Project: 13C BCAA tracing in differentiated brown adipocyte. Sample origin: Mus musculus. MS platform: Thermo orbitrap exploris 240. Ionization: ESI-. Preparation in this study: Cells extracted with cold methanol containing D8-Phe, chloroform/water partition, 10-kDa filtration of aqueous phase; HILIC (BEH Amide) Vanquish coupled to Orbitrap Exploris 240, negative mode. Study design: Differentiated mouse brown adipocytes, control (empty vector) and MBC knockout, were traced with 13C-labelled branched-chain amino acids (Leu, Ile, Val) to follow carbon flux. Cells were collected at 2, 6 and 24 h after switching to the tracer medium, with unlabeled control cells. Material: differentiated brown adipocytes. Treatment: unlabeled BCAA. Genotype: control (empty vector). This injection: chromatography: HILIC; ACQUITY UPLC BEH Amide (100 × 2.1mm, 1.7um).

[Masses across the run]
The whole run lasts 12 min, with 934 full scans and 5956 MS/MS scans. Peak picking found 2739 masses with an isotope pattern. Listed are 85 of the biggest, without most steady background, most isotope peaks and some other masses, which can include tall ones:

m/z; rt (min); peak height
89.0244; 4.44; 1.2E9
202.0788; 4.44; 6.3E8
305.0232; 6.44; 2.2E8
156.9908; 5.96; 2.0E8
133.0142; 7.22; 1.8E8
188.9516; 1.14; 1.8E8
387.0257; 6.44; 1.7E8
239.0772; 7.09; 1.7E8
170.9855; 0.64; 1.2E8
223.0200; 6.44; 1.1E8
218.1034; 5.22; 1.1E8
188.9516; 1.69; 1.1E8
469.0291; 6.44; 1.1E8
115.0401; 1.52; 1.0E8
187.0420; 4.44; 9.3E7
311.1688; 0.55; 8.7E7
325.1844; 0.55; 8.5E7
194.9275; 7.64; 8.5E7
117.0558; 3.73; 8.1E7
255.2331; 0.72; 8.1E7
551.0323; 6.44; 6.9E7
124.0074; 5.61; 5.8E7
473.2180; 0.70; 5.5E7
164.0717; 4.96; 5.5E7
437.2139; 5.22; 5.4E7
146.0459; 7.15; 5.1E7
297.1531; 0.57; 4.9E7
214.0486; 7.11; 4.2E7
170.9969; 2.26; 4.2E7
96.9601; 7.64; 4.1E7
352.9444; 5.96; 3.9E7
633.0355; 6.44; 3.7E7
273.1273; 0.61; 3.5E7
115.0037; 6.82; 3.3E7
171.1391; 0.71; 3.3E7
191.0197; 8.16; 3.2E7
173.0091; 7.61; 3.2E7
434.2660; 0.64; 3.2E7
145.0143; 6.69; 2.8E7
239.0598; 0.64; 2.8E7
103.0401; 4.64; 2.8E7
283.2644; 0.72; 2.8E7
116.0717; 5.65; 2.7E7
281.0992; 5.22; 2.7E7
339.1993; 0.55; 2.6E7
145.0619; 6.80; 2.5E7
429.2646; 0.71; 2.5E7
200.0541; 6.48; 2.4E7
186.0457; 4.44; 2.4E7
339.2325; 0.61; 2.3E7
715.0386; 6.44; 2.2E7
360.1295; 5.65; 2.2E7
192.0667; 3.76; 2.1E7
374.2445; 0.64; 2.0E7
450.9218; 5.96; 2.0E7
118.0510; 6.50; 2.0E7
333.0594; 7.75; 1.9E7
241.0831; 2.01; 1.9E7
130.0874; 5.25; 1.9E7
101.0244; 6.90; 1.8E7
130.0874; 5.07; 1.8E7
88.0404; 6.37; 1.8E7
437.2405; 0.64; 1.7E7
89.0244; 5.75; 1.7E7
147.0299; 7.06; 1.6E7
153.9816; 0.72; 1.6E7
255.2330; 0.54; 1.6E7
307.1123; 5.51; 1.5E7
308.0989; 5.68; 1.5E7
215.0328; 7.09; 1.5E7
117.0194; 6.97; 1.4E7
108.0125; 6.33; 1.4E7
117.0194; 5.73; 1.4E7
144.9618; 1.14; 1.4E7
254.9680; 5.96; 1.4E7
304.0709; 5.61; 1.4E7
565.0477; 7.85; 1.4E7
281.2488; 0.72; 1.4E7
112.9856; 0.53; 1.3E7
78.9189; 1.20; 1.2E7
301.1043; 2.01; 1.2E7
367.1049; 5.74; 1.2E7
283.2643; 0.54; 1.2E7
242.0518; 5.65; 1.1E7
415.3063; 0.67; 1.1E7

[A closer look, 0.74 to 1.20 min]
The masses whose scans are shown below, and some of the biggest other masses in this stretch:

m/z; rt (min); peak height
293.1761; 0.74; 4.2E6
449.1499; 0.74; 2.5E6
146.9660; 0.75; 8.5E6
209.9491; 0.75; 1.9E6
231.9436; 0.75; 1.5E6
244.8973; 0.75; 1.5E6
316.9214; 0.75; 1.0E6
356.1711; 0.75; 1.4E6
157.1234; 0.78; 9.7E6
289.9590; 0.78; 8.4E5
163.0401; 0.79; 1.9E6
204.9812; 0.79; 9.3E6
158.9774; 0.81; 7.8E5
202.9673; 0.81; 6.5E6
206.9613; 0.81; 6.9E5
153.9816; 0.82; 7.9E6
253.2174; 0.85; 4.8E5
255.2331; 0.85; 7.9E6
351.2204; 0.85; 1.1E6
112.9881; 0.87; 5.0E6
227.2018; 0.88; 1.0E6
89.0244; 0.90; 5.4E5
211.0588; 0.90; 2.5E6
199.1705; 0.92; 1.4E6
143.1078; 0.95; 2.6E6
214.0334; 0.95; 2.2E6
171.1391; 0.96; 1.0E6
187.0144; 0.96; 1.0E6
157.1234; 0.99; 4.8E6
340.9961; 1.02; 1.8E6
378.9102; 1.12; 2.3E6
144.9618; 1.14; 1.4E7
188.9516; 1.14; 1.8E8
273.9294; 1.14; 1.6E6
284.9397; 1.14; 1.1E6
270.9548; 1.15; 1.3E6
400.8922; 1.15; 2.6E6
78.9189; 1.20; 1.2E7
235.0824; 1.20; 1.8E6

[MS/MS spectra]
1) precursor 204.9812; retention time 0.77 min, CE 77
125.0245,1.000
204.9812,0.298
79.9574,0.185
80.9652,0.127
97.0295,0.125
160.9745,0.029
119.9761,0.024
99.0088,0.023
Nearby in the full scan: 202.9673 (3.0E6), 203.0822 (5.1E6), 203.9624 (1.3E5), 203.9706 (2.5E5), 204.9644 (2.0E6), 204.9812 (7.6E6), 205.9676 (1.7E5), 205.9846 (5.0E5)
Tentative composition C6H5O6S-. Estimated probability 0.80.
Annotated peaks: 204.9812 precursor; 125.0245 C6H5O3- (SO3 lost); 97.0295 C5H5O2- (CO4S lost); 80.9652 HO3S- (C6H4O3 lost)

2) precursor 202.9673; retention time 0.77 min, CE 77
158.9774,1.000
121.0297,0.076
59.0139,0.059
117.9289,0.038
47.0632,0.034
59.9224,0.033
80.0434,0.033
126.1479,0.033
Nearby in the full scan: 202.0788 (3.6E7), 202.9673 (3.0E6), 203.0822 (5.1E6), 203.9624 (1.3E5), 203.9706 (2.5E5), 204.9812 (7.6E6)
C8H5Cl2O2-; most likely C8H6Cl2O2 as [M-H]-. No structure assigned. Estimated probability 0.98.
Annotated peaks: 158.9774 C7H5Cl2- (CO2 lost); 121.0297 C7H5O2- (CCl2 lost); 59.0139 C2H3O2- (C6H2Cl2 lost)

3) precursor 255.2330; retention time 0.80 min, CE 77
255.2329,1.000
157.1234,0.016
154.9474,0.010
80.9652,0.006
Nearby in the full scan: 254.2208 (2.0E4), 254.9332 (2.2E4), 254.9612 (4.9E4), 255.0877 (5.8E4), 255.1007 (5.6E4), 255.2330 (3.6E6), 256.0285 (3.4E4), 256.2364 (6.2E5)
Ion formula C16H31O2-; adduct and structure open. Estimated probability 0.97. Class: Fatty Acyls.
Annotated peaks: 255.2329 precursor; 157.1234 C9H17O2- (C7H14 lost)

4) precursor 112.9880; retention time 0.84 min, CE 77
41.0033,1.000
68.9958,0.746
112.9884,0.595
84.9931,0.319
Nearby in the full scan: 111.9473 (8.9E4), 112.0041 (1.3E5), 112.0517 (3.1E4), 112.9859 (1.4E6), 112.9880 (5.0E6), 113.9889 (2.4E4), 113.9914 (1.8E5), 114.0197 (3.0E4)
C4HO4-; most likely C4H2O4 as [M-H]-. No structure assigned. Estimated probability 0.99.
Annotated peaks: 112.9884 precursor; 84.9931 C3HO3- (CO lost); 41.0033 C2HO- (C2O3 lost)
Chance of each structure for C4H2O4 [M-H]-: 1,4-dioxine-2,3-dione, O=c1occoc1=O, p=0.12; O=C1C=C(O)OC1=O (in silico), p=0.09; 4-hydroxyfuran-2,3-dione, O=C1OC=C(O)C1=O, p=0.09; not listed, p=0.70

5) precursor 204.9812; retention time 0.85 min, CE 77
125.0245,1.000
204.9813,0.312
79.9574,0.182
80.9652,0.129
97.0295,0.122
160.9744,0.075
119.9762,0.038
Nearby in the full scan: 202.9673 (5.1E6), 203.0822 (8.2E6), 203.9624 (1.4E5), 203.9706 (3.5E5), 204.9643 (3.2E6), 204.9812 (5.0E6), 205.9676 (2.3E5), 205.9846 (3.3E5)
Tentative composition C6H5O6S-. Estimated probability 0.80.
Annotated peaks: 204.9813 precursor; 125.0245 C6H5O3- (SO3 lost); 97.0295 C5H5O2- (CO4S lost); 80.9652 HO3S- (C6H4O3 lost)

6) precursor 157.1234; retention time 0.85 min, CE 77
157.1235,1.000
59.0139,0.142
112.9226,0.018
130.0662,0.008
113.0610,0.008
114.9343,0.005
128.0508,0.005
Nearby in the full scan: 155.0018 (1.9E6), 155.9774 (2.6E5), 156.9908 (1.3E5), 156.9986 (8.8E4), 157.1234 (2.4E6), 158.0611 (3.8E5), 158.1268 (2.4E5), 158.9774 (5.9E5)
C9H17O2-; most likely C9H18O2 as [M-H]-. No structure assigned. Estimated probability 0.98.
Annotated peaks: 157.1235 precursor; 113.0610 C6H9O2- (C3H8 lost); 59.0139 C2H3O2- (C7H14 lost)

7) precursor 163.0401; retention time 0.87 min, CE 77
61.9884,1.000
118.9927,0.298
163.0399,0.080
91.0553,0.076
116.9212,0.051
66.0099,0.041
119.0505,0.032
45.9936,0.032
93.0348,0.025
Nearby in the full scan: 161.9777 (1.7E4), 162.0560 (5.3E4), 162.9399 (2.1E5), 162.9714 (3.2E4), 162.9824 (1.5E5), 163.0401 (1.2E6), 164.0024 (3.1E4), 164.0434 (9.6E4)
Ion formula C9H7O3-; adduct and structure open. Some main peaks are unassigned, so the spectrum may be mixed.

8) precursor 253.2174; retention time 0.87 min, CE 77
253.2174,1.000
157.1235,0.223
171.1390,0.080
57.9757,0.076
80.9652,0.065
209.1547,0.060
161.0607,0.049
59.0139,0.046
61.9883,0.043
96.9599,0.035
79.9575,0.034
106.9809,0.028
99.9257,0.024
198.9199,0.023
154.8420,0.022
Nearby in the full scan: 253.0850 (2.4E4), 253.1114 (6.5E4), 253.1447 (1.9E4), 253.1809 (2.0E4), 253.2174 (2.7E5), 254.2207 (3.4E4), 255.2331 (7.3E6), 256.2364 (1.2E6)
Ion formula C16H29O2-; adduct and structure open. Estimated probability 0.94.
Annotated peaks: 253.2174 precursor; 209.1547 C13H21O2- (C3H8 lost); 171.1390 C10H19O2- (C6H10 lost); 157.1235 C9H17O2- (C7H12 lost); 59.0139 C2H3O2- (C14H26 lost)

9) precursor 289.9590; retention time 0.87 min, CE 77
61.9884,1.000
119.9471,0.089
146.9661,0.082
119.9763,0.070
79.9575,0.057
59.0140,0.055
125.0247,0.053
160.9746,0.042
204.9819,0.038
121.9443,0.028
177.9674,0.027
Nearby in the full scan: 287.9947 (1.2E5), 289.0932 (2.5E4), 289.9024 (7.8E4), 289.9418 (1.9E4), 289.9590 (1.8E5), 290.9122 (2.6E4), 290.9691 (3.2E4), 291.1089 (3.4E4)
By mass alone: 59.0140 C2H3O2-. No formula scored well. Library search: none.

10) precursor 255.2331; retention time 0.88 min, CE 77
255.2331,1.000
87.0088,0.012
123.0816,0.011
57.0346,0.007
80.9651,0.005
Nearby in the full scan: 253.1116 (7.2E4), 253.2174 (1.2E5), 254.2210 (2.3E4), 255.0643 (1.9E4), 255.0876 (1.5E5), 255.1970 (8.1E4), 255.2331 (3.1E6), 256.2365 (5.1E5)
C16H31O2-; most likely C16H32O2 as [M-H]-. No structure assigned. Estimated probability 0.75.
Annotated peaks: 255.2331 precursor; 123.0816 C8H11O-; 57.0346 C3H5O- (C13H26O lost)
Chance of each structure for C16H32O2 [M-H]-: Palmitic acid, CCCCCCCCCCCCCCCC(=O)O, p=0.10; not listed, p=0.90

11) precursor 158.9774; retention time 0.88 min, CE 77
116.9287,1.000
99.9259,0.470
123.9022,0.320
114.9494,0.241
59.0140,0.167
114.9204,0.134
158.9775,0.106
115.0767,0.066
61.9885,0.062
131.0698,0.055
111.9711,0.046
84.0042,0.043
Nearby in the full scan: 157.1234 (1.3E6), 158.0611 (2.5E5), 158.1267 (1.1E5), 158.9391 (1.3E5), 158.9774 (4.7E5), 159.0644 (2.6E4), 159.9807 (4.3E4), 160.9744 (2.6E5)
Likely inorganic or metal-containing ion. Estimated probability 0.80.

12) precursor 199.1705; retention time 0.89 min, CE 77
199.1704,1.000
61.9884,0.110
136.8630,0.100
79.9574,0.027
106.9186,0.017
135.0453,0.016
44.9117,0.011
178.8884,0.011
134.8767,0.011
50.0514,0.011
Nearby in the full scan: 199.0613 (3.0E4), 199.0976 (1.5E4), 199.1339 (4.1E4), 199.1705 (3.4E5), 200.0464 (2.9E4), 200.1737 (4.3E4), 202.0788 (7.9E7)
Ion formula C12H23O2-; adduct and structure open.

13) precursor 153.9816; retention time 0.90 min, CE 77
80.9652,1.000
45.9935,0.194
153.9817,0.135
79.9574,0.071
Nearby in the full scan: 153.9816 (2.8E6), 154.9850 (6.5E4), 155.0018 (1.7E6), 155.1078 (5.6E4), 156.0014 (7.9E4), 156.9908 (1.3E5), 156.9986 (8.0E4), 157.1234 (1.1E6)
Likely 2-nitroethanesulfonic acid, O=[N+]([O-])CCS(=O)(=O)O (C2H5NO5S, [M-H]-). Estimated probability 0.80. Class: Organic sulfonic acids and derivatives.
Annotated peaks: 153.9817 precursor; 80.9652 HO3S- (C2H3NO2 lost)
Chance of each structure for C2H5NO5S [M-H]-: 2-nitroethanesulfonic acid, O=[N+]([O-])CCS(=O)(=O)O, p=0.80; not listed, p=0.20

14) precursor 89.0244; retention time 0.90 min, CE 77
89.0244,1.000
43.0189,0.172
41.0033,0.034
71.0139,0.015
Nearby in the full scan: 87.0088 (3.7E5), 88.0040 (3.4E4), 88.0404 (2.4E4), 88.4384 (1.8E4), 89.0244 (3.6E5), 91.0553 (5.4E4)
Ion formula C3H5O3-; adduct and structure open. Estimated probability 1.00.
Annotated peaks: 89.0244 precursor; 71.0139 C3H3O2- (H2O lost); 43.0189 C2H3O- (CH2O2 lost); 41.0033 C2HO- (CH4O2 lost)

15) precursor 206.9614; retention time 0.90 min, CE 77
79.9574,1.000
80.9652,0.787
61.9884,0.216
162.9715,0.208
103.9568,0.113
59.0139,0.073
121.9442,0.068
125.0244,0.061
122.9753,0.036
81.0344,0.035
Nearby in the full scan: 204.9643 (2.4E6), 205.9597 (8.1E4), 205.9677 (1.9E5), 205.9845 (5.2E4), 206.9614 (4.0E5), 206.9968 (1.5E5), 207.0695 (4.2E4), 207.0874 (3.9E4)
Likely inorganic or metal-containing ion. Estimated probability 0.80.

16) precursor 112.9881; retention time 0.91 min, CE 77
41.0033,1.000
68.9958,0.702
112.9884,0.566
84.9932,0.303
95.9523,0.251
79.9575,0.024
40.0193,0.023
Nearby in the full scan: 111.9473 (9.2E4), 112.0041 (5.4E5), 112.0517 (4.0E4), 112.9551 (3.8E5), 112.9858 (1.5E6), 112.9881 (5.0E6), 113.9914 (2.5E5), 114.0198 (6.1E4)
C4HO4-; most likely C4H2O4 as [M-H]-. No structure assigned. Estimated probability 0.99.
Annotated peaks: 112.9884 precursor; 84.9932 C3HO3- (CO lost); 41.0033 C2HO- (C2O3 lost)
Chance of each structure for C4H2O4 [M-H]-: 1,4-dioxine-2,3-dione, O=c1occoc1=O, p=0.12; O=C1C=C(O)OC1=O (in silico), p=0.09; 4-hydroxyfuran-2,3-dione, O=C1OC=C(O)C1=O, p=0.09; not listed, p=0.70

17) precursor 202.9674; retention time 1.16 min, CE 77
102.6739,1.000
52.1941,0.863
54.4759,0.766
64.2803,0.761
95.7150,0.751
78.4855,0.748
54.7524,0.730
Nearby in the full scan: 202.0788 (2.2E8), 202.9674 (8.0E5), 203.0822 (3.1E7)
Ion formula C8H5Cl2O2-; adduct and structure open. A better scan would help confirm this. Some main peaks are unassigned, so the spectrum may be mixed. The spectrum may be mixed.

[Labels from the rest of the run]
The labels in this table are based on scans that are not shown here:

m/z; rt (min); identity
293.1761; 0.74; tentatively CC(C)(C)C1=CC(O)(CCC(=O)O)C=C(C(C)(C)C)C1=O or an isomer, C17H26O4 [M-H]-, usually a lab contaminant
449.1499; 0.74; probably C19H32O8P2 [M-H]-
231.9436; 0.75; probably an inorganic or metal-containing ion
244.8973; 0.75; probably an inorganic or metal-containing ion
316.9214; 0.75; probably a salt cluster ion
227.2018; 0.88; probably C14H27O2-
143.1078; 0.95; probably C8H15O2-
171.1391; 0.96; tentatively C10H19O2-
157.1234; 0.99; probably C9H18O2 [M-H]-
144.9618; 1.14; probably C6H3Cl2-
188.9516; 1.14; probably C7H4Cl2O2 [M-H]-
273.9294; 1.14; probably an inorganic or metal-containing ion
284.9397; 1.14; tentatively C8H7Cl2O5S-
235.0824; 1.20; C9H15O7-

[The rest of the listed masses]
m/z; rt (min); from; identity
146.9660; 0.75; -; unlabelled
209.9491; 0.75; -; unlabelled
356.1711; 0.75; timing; probably [M+NO3]- of the molecule that gives 293.1761 (tentatively CC(C)(C)C1=CC(O)(CCC(=O)O)C=C(C(C)(C)C)C1=O or an isomer), usually a lab contaminant
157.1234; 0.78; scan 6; probably C9H18O2 [M-H]-
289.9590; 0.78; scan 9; unlabelled
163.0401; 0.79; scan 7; probably C9H7O3- (the spectrum may be mixed)
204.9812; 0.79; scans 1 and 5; tentatively C6H5O6S-
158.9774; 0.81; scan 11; probably an inorganic or metal-containing ion
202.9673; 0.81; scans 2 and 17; probably C8H6Cl2O2 [M-H]-
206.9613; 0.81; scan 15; probably an inorganic or metal-containing ion
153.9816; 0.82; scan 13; likely 2-nitroethanesulfonic acid, C2H5NO5S [M-H]-
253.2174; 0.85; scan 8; C16H29O2-
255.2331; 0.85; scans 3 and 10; probably C16H32O2 [M-H]-
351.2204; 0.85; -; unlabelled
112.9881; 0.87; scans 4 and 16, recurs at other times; probably C4H2O4 [M-H]- (perhaps background, or a peak's tail)
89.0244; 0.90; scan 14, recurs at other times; C3H5O3- (perhaps background, or a peak's tail)
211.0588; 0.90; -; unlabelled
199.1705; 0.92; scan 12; probably C12H23O2-
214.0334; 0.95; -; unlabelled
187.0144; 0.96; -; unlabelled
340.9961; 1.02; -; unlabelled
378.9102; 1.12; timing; probably [2M-H]- of the molecule that gives 188.9516 (C7H4Cl2O2)
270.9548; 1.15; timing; probably [M-H+CH3COONa]- of the molecule that gives 188.9516 (C7H4Cl2O2)
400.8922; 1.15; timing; probably [2M+Na-2H]- of the molecule that gives 188.9516 (C7H4Cl2O2)
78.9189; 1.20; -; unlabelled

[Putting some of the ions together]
- At 0.74 min, 2 masses probably come from one molecule, tentatively CC(C)(C)C1=CC(O)(CCC(=O)O)C=C(C(C)(C)C)C1=O or an isomer (C17H26O4), usually a lab contaminant: 293.1761 [M-H]- and 356.1711 [M+NO3]-.
- At 1.14 min, 4 masses probably come from one molecule, C7H4Cl2O2: 188.9516 [M-H]-, 270.9548 [M-H+CH3COONa]-, 378.9102 [2M-H]- and 400.8922 [2M+Na-2H]-.